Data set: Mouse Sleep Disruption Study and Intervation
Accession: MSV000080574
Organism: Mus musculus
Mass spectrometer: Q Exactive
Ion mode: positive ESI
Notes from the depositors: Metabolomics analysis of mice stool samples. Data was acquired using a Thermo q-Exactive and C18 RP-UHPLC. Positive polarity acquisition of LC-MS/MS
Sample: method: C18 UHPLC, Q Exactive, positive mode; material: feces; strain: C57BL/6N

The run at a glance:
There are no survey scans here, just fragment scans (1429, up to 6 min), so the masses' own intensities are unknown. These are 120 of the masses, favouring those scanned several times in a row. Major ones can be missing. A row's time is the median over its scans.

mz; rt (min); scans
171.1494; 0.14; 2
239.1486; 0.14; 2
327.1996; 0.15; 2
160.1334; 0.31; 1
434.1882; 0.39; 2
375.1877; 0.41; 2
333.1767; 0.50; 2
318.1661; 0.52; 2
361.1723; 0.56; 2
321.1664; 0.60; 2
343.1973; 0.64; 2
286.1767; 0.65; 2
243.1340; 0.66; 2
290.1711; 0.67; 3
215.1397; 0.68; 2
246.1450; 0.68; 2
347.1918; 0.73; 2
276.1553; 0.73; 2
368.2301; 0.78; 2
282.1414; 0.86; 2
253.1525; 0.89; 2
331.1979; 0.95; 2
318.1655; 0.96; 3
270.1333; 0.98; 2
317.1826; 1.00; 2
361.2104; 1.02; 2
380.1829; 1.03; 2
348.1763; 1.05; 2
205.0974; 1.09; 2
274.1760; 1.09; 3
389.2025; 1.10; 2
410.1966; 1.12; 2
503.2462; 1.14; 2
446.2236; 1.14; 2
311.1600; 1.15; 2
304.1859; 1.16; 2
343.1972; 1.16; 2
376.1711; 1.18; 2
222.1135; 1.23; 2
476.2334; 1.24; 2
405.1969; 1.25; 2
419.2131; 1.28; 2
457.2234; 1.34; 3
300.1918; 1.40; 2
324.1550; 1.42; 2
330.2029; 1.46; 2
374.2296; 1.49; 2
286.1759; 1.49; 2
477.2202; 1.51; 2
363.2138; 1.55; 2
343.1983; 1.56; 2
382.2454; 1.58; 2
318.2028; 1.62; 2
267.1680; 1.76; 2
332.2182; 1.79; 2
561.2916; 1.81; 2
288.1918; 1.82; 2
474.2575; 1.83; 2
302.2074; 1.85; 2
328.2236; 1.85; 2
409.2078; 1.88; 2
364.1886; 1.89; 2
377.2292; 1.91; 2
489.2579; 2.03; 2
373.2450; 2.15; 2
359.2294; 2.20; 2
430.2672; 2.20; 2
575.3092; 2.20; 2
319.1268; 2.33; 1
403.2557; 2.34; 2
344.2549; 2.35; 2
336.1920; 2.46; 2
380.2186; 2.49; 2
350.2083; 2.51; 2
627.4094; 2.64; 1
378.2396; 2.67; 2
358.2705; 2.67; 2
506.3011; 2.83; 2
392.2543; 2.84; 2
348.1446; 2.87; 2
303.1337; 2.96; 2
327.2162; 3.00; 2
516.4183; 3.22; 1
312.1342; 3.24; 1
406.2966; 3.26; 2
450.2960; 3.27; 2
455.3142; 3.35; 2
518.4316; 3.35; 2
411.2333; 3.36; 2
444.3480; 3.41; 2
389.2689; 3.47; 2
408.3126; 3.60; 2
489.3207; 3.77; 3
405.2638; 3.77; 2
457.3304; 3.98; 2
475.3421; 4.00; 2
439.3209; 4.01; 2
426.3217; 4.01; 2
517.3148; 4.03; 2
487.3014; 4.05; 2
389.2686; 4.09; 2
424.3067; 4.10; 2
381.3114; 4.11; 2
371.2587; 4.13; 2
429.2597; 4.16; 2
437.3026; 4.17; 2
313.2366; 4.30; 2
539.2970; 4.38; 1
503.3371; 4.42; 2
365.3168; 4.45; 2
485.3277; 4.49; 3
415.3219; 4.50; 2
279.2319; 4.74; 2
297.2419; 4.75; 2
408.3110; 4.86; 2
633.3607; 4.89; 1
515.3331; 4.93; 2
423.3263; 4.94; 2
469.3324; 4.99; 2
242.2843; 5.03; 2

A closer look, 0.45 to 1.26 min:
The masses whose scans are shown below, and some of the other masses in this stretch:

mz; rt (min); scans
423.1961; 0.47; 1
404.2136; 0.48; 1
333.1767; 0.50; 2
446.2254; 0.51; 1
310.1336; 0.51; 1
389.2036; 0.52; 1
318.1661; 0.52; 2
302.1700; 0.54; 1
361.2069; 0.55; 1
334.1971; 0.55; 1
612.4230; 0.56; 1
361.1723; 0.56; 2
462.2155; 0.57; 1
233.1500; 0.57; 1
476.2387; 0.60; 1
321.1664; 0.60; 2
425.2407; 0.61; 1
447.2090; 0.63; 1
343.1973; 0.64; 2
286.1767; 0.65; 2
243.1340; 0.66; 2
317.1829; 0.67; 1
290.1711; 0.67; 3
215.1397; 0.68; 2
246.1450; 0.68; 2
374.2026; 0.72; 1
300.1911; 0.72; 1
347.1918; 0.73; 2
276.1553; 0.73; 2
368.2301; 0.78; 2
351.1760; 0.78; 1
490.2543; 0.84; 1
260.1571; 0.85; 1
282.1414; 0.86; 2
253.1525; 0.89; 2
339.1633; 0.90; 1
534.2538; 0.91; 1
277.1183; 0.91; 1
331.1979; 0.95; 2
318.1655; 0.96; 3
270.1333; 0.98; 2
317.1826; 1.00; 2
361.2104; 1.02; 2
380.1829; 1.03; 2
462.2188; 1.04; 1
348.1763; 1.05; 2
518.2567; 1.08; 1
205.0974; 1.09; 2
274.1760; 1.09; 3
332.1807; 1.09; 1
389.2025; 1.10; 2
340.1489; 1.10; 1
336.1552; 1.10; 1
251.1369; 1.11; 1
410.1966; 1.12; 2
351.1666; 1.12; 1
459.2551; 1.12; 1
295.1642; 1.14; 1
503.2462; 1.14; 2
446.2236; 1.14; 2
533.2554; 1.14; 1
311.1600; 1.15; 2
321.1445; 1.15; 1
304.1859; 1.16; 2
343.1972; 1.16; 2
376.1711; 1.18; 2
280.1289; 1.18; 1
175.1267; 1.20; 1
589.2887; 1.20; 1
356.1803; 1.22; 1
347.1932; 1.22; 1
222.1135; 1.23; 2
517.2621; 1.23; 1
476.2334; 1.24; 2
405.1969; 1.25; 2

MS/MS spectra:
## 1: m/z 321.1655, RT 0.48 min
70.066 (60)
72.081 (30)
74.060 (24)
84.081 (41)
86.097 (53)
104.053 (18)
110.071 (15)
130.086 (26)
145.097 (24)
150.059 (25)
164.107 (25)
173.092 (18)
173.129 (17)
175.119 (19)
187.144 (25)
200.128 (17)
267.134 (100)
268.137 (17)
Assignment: Ion C13H25N2O7+, likely [M+H]+ of C13H24N2O7; structure open. This scan alone may not settle the call.
Peak formulas, by exact mass: m/z 70.066 C4H8N+; m/z 72.081 C4H10N+; m/z 74.060 C3H8NO+; m/z 84.081 C5H10N+; m/z 86.097 C5H12N+; m/z 130.086 C6H12NO2+ (C7H13NO5 lost); m/z 145.097 C6H13N2O2+ (C7H12O5 lost); m/z 164.107 C10H14NO+; m/z 173.092 C7H13N2O3+ (C6H12O4 lost); m/z 173.129 C8H17N2O2+ (C5H8O5 lost); m/z 187.144 C9H19N2O2+ (C4H6O5 lost); m/z 200.128 C10H18NO3+ (C3H7NO4 lost); m/z 267.134 C13H19N2O4+ (3 H2O lost)

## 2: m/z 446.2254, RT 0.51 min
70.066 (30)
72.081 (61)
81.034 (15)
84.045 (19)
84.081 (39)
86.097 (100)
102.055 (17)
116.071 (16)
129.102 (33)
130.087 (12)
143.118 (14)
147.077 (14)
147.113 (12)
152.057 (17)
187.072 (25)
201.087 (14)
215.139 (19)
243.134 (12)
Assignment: Ion C18H32N5O8+, likely [M+H]+ of C18H31N5O8; structure open.
Peak formulas, by exact mass: m/z 70.066 C4H8N+; m/z 72.081 C4H10N+; m/z 81.034 C5H5O+; m/z 84.045 C4H6NO+; m/z 84.081 C5H10N+; m/z 86.097 C5H12N+; m/z 102.055 C4H8NO2+; m/z 116.071 C5H10NO2+; m/z 129.102 C6H13N2O+; m/z 130.087 C6H12NO2+; m/z 143.118 C7H15N2O+; m/z 147.077 C5H11N2O3+; m/z 147.113 C6H15N2O2+; m/z 152.057 C5H6N5O+; m/z 187.072 C7H11N2O4+; m/z 201.087 C8H13N2O4+; m/z 215.139 C10H19N2O3+; m/z 243.134 C11H19N2O4+

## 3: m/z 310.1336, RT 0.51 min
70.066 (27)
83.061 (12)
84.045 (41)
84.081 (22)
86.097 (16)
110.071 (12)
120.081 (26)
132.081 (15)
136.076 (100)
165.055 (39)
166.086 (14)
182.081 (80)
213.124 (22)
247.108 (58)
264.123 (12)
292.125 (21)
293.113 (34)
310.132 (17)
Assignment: Fragments with one fitting formula: 132.081 C9H10N+, 86.097 C5H12N+, 84.081 C5H10N+, 84.045 C4H6NO+, 83.061 C4H7N2+, 70.066 C4H8N+.

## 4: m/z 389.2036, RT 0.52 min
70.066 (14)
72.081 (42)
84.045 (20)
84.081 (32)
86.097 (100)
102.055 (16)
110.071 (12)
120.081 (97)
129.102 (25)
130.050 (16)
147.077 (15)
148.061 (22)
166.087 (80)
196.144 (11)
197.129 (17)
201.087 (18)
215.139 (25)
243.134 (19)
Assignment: [M+H]+ of C16H28N4O7; a weak lead is Leu-Glu-Gln, CC(C)CC(N)C(=O)NC(CCC(=O)O)C(=O)NC(CCC(N)=O)C(=O)O or something close to it. Class: Polypeptides.
Peak formulas, by exact mass: m/z 70.066 C4H8N+; m/z 72.081 C4H10N+; m/z 84.045 C4H6NO+; m/z 84.081 C5H10N+; m/z 86.097 C5H12N+; m/z 102.055 C4H8NO2+; m/z 110.071 C5H8N3+; m/z 129.102 C6H13N2O+; m/z 130.050 C5H8NO3+; m/z 147.077 C5H11N2O3+; m/z 148.061 C5H10NO4+; m/z 166.087 C9H12NO2+; m/z 196.144 C10H18N3O+ (C6H11NO6 lost); m/z 197.129 C10H17N2O2+ (C6H12N2O5 lost); m/z 201.087 C8H13N2O4+ (C8H16N2O3 lost); m/z 215.139 C10H19N2O3+ (C6H10N2O4 lost); m/z 243.134 C11H19N2O4+ (C5H10N2O3 lost)

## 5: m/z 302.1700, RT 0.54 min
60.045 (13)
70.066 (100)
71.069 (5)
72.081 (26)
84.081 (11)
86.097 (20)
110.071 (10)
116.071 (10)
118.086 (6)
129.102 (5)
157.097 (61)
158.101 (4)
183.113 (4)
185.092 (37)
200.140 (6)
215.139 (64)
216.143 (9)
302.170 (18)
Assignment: Likely Ser-Pro-Val, CC(C)C(NC(=O)C1CCCN1C(=O)C(N)CO)C(=O)O or a close isomer (C13H23N3O5, [M+H]+). Class: Carboxylic acids and derivatives.
Peak formulas, by exact mass: m/z 60.045 C2H6NO+; m/z 70.066 C4H8N+; m/z 72.081 C4H10N+; m/z 84.081 C5H10N+; m/z 86.097 C5H12N+; m/z 110.071 C5H8N3+ (C8H16O5 lost); m/z 116.071 C5H10NO2+ (C8H14N2O3 lost); m/z 118.086 C5H12NO2+ (C8H12N2O3 lost); m/z 129.102 C6H13N2O+ (C7H11NO4 lost); m/z 157.097 C7H13N2O2+ (C6H11NO3 lost); m/z 183.113 C9H15N2O2+ (C4H9NO3 lost); m/z 185.092 C8H13N2O3+ (C5H11NO2 lost); m/z 200.140 C9H18N3O2+ (C4H6O3 lost); m/z 215.139 C10H19N2O3+ (C3H5NO2 lost); m/z 302.170 precursor

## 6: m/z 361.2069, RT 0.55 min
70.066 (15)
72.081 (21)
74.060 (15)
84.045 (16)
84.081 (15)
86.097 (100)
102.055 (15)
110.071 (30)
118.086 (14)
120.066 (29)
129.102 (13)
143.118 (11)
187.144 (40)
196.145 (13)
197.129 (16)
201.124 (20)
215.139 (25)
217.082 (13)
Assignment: [M+H]+ of C15H28N4O6; a weak lead is Leu-Gln-Thr, CC(C)CC(N)C(=O)NC(CCC(N)=O)C(=O)NC(C(=O)O)C(C)O or something close to it.
Peak formulas, by exact mass: m/z 70.066 C4H8N+; m/z 72.081 C4H10N+; m/z 74.060 C3H8NO+; m/z 84.045 C4H6NO+; m/z 84.081 C5H10N+; m/z 86.097 C5H12N+; m/z 102.055 C4H8NO2+; m/z 110.071 C5H8N3+; m/z 118.086 C5H12NO2+; m/z 129.102 C6H13N2O+; m/z 143.118 C7H15N2O+; m/z 187.144 C9H19N2O2+ (C6H10N2O4 lost); m/z 196.145 C10H18N3O+ (C5H11NO5 lost); m/z 197.129 C10H17N2O2+ (C5H12N2O4 lost); m/z 201.124 C9H17N2O3+ (C6H12N2O3 lost); m/z 215.139 C10H19N2O3+ (C5H10N2O3 lost); m/z 217.082 C8H13N2O5+ (C7H16N2O lost)
Possible structures for C15H28N4O6 [M+H]+ (probability): Leu-Gln-Thr, CC(C)CC(N)C(=O)NC(CCC(N)=O)C(=O)NC(C(=O)O)C(C)O (0.33); Leu-Thr-Gln, CC(C)CC(N)C(=O)NC(C(=O)NC(CCC(N)=O)C(=O)O)C(C)O (0.05); Ile-Gln-Thr, CCC(C)C(N)C(=O)NC(CCC(N)=O)C(=O)NC(C(=O)O)C(C)O (0.05); not listed (0.57)

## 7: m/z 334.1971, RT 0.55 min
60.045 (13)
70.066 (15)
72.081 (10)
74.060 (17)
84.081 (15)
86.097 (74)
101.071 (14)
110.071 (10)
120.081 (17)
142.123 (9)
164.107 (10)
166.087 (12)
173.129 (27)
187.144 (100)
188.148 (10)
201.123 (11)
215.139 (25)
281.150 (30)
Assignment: [M+H]+ of C14H27N3O6; a weak lead is Leu-Thr-Thr, CC(C)CC(N)C(=O)NC(C(=O)NC(C(=O)O)C(C)O)C(C)O or something close to it.
Peak formulas, by exact mass: m/z 60.045 C2H6NO+; m/z 70.066 C4H8N+; m/z 72.081 C4H10N+; m/z 74.060 C3H8NO+; m/z 84.081 C5H10N+; m/z 86.097 C5H12N+; m/z 101.071 C4H9N2O+; m/z 110.071 C5H8N3+; m/z 142.123 C8H16NO+ (C6H12N2O5 lost); m/z 164.107 C10H14NO+; m/z 166.087 C9H12NO2+; m/z 173.129 C8H17N2O2+ (C6H11NO4 lost); m/z 187.144 C9H19N2O2+ (C5H9NO4 lost); m/z 201.123 C9H17N2O3+ (C5H11NO3 lost); m/z 215.139 C10H19N2O3+ (C4H9NO3 lost); m/z 281.150 C14H21N2O4+ (2 H2O + NH3 lost)
Possible structures for C14H27N3O6 [M+H]+ (probability): Leu-Thr-Thr, CC(C)CC(N)C(=O)NC(C(=O)NC(C(=O)O)C(C)O)C(C)O (0.28); Ile-Thr-Thr, CCC(C)C(N)C(=O)NC(C(=O)NC(C(=O)O)C(C)O)C(C)O (0.08); not listed (0.64)

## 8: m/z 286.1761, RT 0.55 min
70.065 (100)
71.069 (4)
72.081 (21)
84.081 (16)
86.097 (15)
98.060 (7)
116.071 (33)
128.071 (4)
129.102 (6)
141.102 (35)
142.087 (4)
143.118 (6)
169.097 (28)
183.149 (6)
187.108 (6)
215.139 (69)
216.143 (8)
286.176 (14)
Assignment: [M+H]+ of C13H23N3O4; a weak lead is Ala-Pro-Val, CC(N)C(=O)N1CCCC1C(=O)NC(C(=O)O)C(C)C or something close to it.
Peak formulas, by exact mass: m/z 70.065 C4H8N+; m/z 72.081 C4H10N+; m/z 84.081 C5H10N+; m/z 86.097 C5H12N+; m/z 98.060 C5H8NO+ (C8H16N2O3 lost); m/z 116.071 C5H10NO2+ (C8H14N2O2 lost); m/z 128.071 C6H10NO2+ (C7H14N2O2 lost); m/z 129.102 C6H13N2O+ (C7H11NO3 lost); m/z 141.102 C7H13N2O+ (C6H11NO3 lost); m/z 143.118 C7H15N2O+ (C6H9NO3 lost); m/z 169.097 C8H13N2O2+ (C5H11NO2 lost); m/z 183.149 C10H19N2O+ (C3H5NO3 lost); m/z 187.108 C8H15N2O3+ (C5H9NO lost); m/z 215.139 C10H19N2O3+ (C3H5NO lost); m/z 286.176 precursor

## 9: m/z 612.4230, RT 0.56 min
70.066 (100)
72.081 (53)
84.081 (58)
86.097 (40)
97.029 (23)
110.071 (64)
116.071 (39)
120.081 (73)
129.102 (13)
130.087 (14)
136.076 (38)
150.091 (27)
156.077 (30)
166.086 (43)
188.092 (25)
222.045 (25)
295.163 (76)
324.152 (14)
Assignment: Fragments with one fitting formula: 130.087 C6H12NO2+, 116.071 C5H10NO2+, 86.097 C5H12N+, 84.081 C5H10N+, 72.081 C4H10N+, 70.066 C4H8N+. Candidate ion formulas, none certain: C32H58N3O8+, score 0.24.

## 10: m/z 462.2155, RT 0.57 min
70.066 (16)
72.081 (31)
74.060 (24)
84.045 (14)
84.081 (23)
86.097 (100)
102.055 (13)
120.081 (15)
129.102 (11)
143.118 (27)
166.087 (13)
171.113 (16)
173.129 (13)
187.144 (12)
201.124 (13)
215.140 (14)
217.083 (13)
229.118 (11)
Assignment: Fragments with one fitting formula: 102.055 C4H8NO2+, 86.097 C5H12N+, 84.081 C5H10N+, 84.045 C4H6NO+, 74.060 C3H8NO+, 72.081 C4H10N+, 70.066 C4H8N+. Candidate ion formulas, none certain: C23H33N3O5P+, score 0.21.

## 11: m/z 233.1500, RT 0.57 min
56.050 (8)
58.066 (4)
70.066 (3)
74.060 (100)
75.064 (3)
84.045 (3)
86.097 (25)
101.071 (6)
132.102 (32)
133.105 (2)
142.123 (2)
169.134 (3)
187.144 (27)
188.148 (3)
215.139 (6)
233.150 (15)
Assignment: Ion C10H21N2O4+, likely [M+H]+ of C10H20N2O4; structure open. Class: Carboxylic acids and derivatives.
Peak formulas, by exact mass: m/z 56.050 C3H6N+ (C7H15NO4 lost); m/z 74.060 C3H8NO+ (C7H13NO3 lost); m/z 86.097 C5H12N+ (C5H9NO4 lost); m/z 101.071 C4H9N2O+ (C6H12O3 lost); m/z 132.102 C6H14NO2+ (C4H7NO2 lost); m/z 187.144 C9H19N2O2+ (CH2O2 lost); m/z 215.139 C10H19N2O3+ (H2O lost); m/z 233.150 precursor

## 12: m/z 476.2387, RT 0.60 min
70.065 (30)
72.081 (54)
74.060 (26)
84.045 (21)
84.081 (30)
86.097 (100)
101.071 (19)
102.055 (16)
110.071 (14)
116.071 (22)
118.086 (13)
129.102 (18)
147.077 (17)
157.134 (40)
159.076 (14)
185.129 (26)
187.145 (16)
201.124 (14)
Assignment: Fragments with one fitting formula: 159.076 C6H11N2O3+, 147.077 C5H11N2O3+, 118.086 C5H12NO2+, 116.071 C5H10NO2+, 102.055 C4H8NO2+, 101.071 C4H9N2O+, 86.097 C5H12N+, 84.081 C5H10N+, 84.045 C4H6NO+, 74.060 C3H8NO+, 72.081 C4H10N+, 70.065 C4H8N+. Candidate ion formulas, none certain: C24H34N3O7+, score 0.12.

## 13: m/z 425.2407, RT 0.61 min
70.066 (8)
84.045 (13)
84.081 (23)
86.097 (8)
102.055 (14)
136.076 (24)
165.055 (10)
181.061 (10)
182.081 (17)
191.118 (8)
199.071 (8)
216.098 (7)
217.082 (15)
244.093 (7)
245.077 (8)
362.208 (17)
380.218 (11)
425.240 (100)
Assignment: Losses from the precursor: CH3NO to 380.218. Fragments with one fitting formula: 102.055 C4H8NO2+, 86.097 C5H12N+, 84.081 C5H10N+, 84.045 C4H6NO+, 70.066 C4H8N+.

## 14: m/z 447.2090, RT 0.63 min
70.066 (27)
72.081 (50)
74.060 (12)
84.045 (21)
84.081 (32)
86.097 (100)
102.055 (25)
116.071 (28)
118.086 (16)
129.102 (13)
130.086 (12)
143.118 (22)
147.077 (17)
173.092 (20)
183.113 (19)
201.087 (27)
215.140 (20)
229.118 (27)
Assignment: Ion C18H31N4O9+, likely [M+H]+ of C18H30N4O9; structure open. Class: Polypeptides.
Peak formulas, by exact mass: m/z 70.066 C4H8N+; m/z 72.081 C4H10N+; m/z 74.060 C3H8NO+; m/z 84.045 C4H6NO+; m/z 84.081 C5H10N+; m/z 86.097 C5H12N+; m/z 102.055 C4H8NO2+; m/z 116.071 C5H10NO2+; m/z 118.086 C5H12NO2+; m/z 129.102 C6H13N2O+; m/z 130.086 C6H12NO2+; m/z 143.118 C7H15N2O+; m/z 147.077 C5H11N2O3+; m/z 173.092 C7H13N2O3+; m/z 183.113 C9H15N2O2+; m/z 201.087 C8H13N2O4+; m/z 215.140 C10H19N2O3+; m/z 229.118 C10H17N2O4+

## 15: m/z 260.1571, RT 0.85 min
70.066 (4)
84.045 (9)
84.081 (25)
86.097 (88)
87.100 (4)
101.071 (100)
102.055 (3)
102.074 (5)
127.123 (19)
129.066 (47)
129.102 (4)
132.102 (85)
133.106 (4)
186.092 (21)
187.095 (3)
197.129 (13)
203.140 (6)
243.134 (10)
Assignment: Fragments with one fitting formula: 86.097 C5H12N+.

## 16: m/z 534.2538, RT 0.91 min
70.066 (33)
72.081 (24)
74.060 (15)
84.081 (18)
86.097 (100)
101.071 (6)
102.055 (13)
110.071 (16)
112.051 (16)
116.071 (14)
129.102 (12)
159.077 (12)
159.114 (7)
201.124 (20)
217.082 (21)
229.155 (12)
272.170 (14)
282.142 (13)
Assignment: Fragments with one fitting formula: 116.071 C5H10NO2+, 102.055 C4H8NO2+, 101.071 C4H9N2O+, 86.097 C5H12N+, 84.081 C5H10N+, 74.060 C3H8NO+, 72.081 C4H10N+, 70.066 C4H8N+.

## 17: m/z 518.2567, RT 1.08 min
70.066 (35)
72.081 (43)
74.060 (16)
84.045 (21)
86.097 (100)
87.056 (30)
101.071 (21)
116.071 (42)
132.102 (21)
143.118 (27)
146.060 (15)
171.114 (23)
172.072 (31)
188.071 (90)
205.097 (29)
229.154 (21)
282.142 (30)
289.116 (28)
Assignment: Best ion formula, uncertain: C25H36N5O7+.
Peak formulas, by exact mass: m/z 70.066 C4H8N+; m/z 72.081 C4H10N+; m/z 74.060 C3H8NO+; m/z 84.045 C4H6NO+; m/z 86.097 C5H12N+; m/z 87.056 C3H7N2O+; m/z 101.071 C4H9N2O+; m/z 116.071 C5H10NO2+; m/z 132.102 C6H14NO2+; m/z 143.118 C7H15N2O+; m/z 146.060 C9H8NO+; m/z 171.114 C8H15N2O2+; m/z 172.072 C6H10N3O3+; m/z 188.071 C11H10NO2+; m/z 205.097 C11H13N2O2+; m/z 229.154 C11H21N2O3+; m/z 282.142 C8H20N5O6+

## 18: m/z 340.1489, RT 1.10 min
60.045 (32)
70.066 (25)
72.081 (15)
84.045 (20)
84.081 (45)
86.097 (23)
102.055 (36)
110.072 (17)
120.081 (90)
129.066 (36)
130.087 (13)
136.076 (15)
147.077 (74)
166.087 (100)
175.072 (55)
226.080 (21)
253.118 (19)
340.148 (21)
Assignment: [M+H]+ of C15H21N3O6; a weak lead is Ser-Ser-Phe, NC(CO)C(=O)NC(CO)C(=O)NC(Cc1ccccc1)C(=O)O or something close to it. Class: Polypeptides.
Peak formulas, by exact mass: m/z 60.045 C2H6NO+; m/z 70.066 C4H8N+; m/z 72.081 C4H10N+; m/z 84.045 C4H6NO+; m/z 84.081 C5H10N+; m/z 86.097 C5H12N+; m/z 102.055 C4H8NO2+; m/z 110.072 C5H8N3+; m/z 129.066 C5H9N2O2+; m/z 130.087 C6H12NO2+; m/z 136.076 C8H10NO+; m/z 147.077 C5H11N2O3+ (C10H11NO3 lost); m/z 166.087 C9H12NO2+ (C6H10N2O4 lost); m/z 175.072 C6H11N2O4+ (C9H11NO2 lost); m/z 253.118 C12H17N2O4+ (C3H5NO2 lost); m/z 340.148 precursor

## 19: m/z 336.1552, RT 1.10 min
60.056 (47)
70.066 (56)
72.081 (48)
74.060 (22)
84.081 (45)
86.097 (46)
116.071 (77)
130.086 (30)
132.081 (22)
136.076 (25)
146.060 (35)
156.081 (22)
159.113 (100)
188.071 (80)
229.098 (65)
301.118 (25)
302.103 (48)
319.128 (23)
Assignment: Ion C16H22N3O5+, likely [M+H]+ of C16H21N3O5; structure open. Class: Carboxylic acids and derivatives.
Peak formulas, by exact mass: m/z 70.066 C4H8N+; m/z 72.081 C4H10N+; m/z 74.060 C3H8NO+; m/z 84.081 C5H10N+; m/z 86.097 C5H12N+; m/z 116.071 C5H10NO2+; m/z 130.086 C6H12NO2+; m/z 132.081 C9H10N+; m/z 136.076 C8H10NO+; m/z 146.060 C9H8NO+ (C7H14N2O4 lost); m/z 156.081 C11H10N+ (C5H12N2O5 lost); m/z 159.113 C7H15N2O2+ (C9H7NO3 lost); m/z 188.071 C11H10NO2+ (C5H12N2O3 lost); m/z 229.098 C13H13N2O2+ (C3H9NO3 lost); m/z 301.118 C16H17N2O4+ (H2O + NH3 lost); m/z 319.128 C16H19N2O5+ (NH3 lost)
Possible structures for C16H21N3O5 [M+H]+ (probability): Gly-Tyr-Pro, NCC(=O)NC(Cc1ccc(O)cc1)C(=O)N1CCCC1C(=O)O (0.35); not listed (0.65)

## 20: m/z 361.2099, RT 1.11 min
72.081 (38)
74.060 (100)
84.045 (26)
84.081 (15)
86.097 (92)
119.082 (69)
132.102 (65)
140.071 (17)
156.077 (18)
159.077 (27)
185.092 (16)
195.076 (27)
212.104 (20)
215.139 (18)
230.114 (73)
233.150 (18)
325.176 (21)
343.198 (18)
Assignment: Ion C15H29N4O6+, likely [M+H]+ of C15H28N4O6; structure open.
Peak formulas, by exact mass: m/z 72.081 C4H10N+; m/z 74.060 C3H8NO+; m/z 84.045 C4H6NO+; m/z 84.081 C5H10N+; m/z 86.097 C5H12N+; m/z 119.082 C4H11N2O2+; m/z 132.102 C6H14NO2+; m/z 140.071 C7H10NO2+; m/z 156.077 C6H10N3O2+; m/z 159.077 C6H11N2O3+; m/z 185.092 C8H13N2O3+ (C7H16N2O3 lost); m/z 195.076 C9H11N2O3+; m/z 212.104 C9H14N3O3+ (C6H15NO3 lost); m/z 215.139 C10H19N2O3+ (C5H10N2O3 lost); m/z 230.114 C9H16N3O4+ (C6H13NO2 lost); m/z 233.150 C10H21N2O4+ (C5H8N2O2 lost); m/z 343.198 C15H27N4O5+ (H2O lost)
Possible structures for C15H28N4O6 [M+H]+ (probability): Thr-Gln-Leu, CC(C)CC(NC(=O)C(CCC(N)=O)NC(=O)C(N)C(C)O)C(=O)O (0.17); Thr-Gln-Ile, CCC(C)C(NC(=O)C(CCC(N)=O)NC(=O)C(N)C(C)O)C(=O)O (0.09); not listed (0.74)

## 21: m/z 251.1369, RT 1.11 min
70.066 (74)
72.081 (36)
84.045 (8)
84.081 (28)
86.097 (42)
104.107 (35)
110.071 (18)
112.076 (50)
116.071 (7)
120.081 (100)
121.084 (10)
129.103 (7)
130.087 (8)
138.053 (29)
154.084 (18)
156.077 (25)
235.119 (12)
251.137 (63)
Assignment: Ion C11H20N2NaO3+, likely [M+Na]+ of C11H20N2O3; structure open. Class: Carboxylic acids and derivatives. This scan alone may not settle the call.
Peak formulas, by exact mass: m/z 70.066 C4H8N+ (C7H12NNaO3 lost); m/z 72.081 C4H10N+ (C7H10NNaO3 lost); m/z 84.045 C4H6NO+ (C7H14NNaO2 lost); m/z 84.081 C5H10N+ (C6H10NNaO3 lost); m/z 86.097 C5H12N+ (C6H8NNaO3 lost); m/z 104.107 C5H14NO+ (C6H6NNaO2 lost); m/z 112.076 C6H10NO+ (C5H10NNaO2 lost); m/z 116.071 C5H10NO2+ (C6H10NNaO lost); m/z 129.103 C6H13N2O+ (C5H7NaO2 lost); m/z 130.087 C6H12NO2+ (C5H8NNaO lost); m/z 138.053 C5H9NNaO2+ (C6H11NO lost); m/z 154.084 C6H13NNaO2+ (C5H7NO lost); m/z 251.137 precursor

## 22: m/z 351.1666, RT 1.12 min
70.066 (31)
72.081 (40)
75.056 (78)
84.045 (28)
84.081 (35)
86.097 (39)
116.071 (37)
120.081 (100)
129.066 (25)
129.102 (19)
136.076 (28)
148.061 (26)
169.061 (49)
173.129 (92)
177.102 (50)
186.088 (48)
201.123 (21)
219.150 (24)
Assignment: [M+H]+ of C16H22N4O5; a weak lead is Gly-Gln-Phe, NCC(=O)NC(CCC(N)=O)C(=O)NC(Cc1ccccc1)C(=O)O or something close to it. This scan alone may not settle the call.
Peak formulas, by exact mass: m/z 70.066 C4H8N+; m/z 72.081 C4H10N+; m/z 75.056 C2H7N2O+; m/z 84.045 C4H6NO+; m/z 84.081 C5H10N+; m/z 86.097 C5H12N+; m/z 116.071 C5H10NO2+; m/z 129.066 C5H9N2O2+; m/z 129.102 C6H13N2O+; m/z 136.076 C8H10NO+; m/z 148.061 C5H10NO4+; m/z 169.061 C7H9N2O3+ (C9H14N2O2 lost); m/z 173.129 C8H17N2O2+ (C8H6N2O3 lost); m/z 177.102 C10H13N2O+ (C6H10N2O4 lost); m/z 186.088 C7H12N3O3+ (C9H11NO2 lost); m/z 201.123 C9H17N2O3+ (C7H6N2O2 lost); m/z 219.150 C13H19N2O+ (C3H4N2O4 lost)
Possible structures for C16H22N4O5 [M+H]+ (probability): Gly-Gln-Phe, NCC(=O)NC(CCC(N)=O)C(=O)NC(Cc1ccccc1)C(=O)O (0.33); Gly-Phe-Gln, NCC(=O)NC(Cc1ccccc1)C(=O)NC(CCC(N)=O)C(=O)O (0.03); not listed (0.64)

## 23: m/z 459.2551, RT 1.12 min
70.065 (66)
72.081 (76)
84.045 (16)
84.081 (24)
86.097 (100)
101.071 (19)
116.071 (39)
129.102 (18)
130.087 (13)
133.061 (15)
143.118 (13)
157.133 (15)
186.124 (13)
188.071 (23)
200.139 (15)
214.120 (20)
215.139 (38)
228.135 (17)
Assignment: Ion C19H35N6O7+, likely [M+H]+ of C19H34N6O7; structure open. This scan alone may not settle the call.
Peak formulas, by exact mass: m/z 70.065 C4H8N+; m/z 72.081 C4H10N+; m/z 84.045 C4H6NO+; m/z 84.081 C5H10N+; m/z 86.097 C5H12N+; m/z 101.071 C4H9N2O+; m/z 116.071 C5H10NO2+; m/z 129.102 C6H13N2O+; m/z 130.087 C6H12NO2+; m/z 133.061 C4H9N2O3+; m/z 143.118 C7H15N2O+; m/z 157.133 C8H17N2O+; m/z 186.124 C8H16N3O2+; m/z 188.071 C11H10NO2+; m/z 200.139 C9H18N3O2+; m/z 214.120 C9H16N3O3+; m/z 215.139 C10H19N2O3+; m/z 228.135 C10H18N3O3+

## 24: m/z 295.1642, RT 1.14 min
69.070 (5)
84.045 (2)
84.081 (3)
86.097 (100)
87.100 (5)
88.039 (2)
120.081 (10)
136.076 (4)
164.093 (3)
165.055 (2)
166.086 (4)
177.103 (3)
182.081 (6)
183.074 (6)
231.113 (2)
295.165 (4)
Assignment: Ion C15H23N2O4+, likely [M+H]+ of C15H22N2O4; structure open. Class: Carboxylic acids and derivatives.
Peak formulas, by exact mass: m/z 69.070 C5H9+; m/z 86.097 C5H12N+; m/z 166.086 C9H12NO2+ (C6H11NO2 lost); m/z 182.081 C9H12NO3+ (C6H11NO lost); m/z 295.165 precursor
Possible structures for C15H22N2O4 [M+H]+ (probability): Ile-Tyr, CCC(C)C(N)C(=O)NC(Cc1ccc(O)cc1)C(=O)O (0.27); H-Leu-Tyr-OH, CC(C)CC(N)C(=O)NC(Cc1ccc(O)cc1)C(=O)O (0.11); not listed (0.62)

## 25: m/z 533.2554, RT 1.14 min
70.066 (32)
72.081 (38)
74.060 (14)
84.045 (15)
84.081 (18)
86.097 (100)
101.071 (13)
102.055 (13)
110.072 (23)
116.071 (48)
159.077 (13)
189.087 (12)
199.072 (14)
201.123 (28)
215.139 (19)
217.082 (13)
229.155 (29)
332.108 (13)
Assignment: Fragments with one fitting formula: 116.071 C5H10NO2+, 102.055 C4H8NO2+, 101.071 C4H9N2O+, 86.097 C5H12N+, 84.081 C5H10N+, 84.045 C4H6NO+, 74.060 C3H8NO+, 72.081 C4H10N+, 70.066 C4H8N+. Candidate ion formulas, none certain: C20H41N2O14+, score 0.24.

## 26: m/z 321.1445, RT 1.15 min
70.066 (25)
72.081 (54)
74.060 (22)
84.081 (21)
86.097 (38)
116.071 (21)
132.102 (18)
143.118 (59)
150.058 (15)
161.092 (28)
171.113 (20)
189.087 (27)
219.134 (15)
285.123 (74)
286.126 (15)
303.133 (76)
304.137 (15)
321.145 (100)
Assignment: Best ion formula, uncertain: C16H21N2O5+.
Peak formulas, by exact mass: m/z 70.066 C4H8N+; m/z 72.081 C4H10N+; m/z 74.060 C3H8NO+; m/z 84.081 C5H10N+; m/z 86.097 C5H12N+; m/z 116.071 C5H10NO2+; m/z 132.102 C6H14NO2+ (C10H7NO3 lost); m/z 143.118 C7H15N2O+ (C9H6O4 lost); m/z 161.092 C6H13N2O3+ (C10H8O2 lost); m/z 171.113 C8H15N2O2+ (C8H6O3 lost); m/z 189.087 C7H13N2O4+ (C9H8O lost); m/z 285.123 C16H17N2O3+ (2 H2O lost); m/z 303.133 C16H19N2O4+ (H2O lost); m/z 321.145 precursor

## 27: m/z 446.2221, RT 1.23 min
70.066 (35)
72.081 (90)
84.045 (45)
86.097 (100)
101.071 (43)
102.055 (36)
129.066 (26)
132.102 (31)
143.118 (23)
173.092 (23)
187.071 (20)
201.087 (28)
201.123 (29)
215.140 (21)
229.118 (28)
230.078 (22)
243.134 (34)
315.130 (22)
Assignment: Fragments with one fitting formula: 173.092 C7H13N2O3+, 129.066 C5H9N2O2+, 102.055 C4H8NO2+, 101.071 C4H9N2O+, 86.097 C5H12N+, 84.045 C4H6NO+, 72.081 C4H10N+, 70.066 C4H8N+.

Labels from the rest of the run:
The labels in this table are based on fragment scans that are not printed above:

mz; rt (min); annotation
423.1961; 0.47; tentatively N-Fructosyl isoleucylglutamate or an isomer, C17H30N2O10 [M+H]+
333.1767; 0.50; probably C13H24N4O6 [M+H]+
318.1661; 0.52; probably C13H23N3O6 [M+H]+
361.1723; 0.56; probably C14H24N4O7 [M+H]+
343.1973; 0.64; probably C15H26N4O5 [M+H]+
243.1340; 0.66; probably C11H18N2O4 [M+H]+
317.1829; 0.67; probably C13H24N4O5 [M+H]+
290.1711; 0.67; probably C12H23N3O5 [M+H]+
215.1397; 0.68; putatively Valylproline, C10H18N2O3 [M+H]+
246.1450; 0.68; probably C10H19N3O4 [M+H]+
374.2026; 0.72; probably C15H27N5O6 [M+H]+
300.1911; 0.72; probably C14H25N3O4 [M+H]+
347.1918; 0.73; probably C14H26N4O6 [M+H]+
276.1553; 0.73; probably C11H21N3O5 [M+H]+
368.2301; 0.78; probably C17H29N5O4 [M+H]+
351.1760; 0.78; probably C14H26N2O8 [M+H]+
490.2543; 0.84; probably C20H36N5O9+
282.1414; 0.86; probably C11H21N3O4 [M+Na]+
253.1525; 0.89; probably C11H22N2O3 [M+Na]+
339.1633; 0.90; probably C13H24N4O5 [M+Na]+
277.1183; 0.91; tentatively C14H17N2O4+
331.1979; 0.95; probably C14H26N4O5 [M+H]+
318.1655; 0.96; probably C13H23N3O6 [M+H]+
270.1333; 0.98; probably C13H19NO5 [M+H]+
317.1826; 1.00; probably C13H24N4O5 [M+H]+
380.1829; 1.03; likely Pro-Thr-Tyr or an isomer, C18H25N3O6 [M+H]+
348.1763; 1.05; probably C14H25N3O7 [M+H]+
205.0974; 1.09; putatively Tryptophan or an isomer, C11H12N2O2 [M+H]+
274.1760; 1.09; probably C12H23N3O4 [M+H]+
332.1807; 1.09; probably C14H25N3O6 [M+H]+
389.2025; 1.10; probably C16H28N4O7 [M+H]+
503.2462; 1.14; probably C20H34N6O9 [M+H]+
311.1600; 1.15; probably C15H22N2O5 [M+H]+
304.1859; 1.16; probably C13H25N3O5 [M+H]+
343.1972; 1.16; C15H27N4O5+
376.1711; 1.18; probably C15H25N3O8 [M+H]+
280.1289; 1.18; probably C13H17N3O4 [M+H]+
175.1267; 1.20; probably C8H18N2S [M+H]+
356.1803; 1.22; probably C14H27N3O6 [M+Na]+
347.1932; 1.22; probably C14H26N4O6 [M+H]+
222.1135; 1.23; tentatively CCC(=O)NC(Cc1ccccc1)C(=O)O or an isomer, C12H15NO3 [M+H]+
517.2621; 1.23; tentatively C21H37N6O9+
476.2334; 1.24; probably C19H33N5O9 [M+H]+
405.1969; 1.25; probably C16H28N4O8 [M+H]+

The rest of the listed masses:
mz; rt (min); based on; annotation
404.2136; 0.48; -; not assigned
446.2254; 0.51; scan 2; probably C18H31N5O8 [M+H]+
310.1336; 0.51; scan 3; not assigned
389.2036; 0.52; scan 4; tentatively Leu-Glu-Gln or an isomer, C16H28N4O7 [M+H]+
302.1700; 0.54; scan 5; likely Ser-Pro-Val or an isomer, C13H23N3O5 [M+H]+
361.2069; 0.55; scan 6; tentatively Leu-Gln-Thr or an isomer, C15H28N4O6 [M+H]+
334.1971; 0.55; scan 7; tentatively Leu-Thr-Thr or an isomer, C14H27N3O6 [M+H]+
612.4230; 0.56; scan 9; not assigned
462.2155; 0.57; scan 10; not assigned
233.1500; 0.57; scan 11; probably C10H20N2O4 [M+H]+
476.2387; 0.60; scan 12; not assigned
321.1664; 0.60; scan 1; probably C13H24N2O7 [M+H]+
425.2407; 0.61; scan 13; not assigned
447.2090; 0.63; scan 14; probably C18H30N4O9 [M+H]+
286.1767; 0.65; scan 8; tentatively Ala-Pro-Val or an isomer, C13H23N3O4 [M+H]+
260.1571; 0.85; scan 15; not assigned
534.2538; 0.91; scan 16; not assigned
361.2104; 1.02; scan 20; probably C15H28N4O6 [M+H]+
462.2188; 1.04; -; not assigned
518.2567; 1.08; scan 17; tentatively C25H36N5O7+
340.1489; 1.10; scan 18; tentatively Ser-Ser-Phe or an isomer, C15H21N3O6 [M+H]+
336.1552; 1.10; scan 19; probably C16H21N3O5 [M+H]+
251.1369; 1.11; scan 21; probably C11H20N2O3 [M+Na]+
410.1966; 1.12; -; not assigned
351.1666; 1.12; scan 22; tentatively Gly-Gln-Phe or an isomer, C16H22N4O5 [M+H]+
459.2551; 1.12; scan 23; probably C19H34N6O7 [M+H]+
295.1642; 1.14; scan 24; probably C15H22N2O4 [M+H]+
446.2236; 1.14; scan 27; not assigned
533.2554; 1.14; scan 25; not assigned
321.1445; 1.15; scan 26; tentatively C16H21N2O5+
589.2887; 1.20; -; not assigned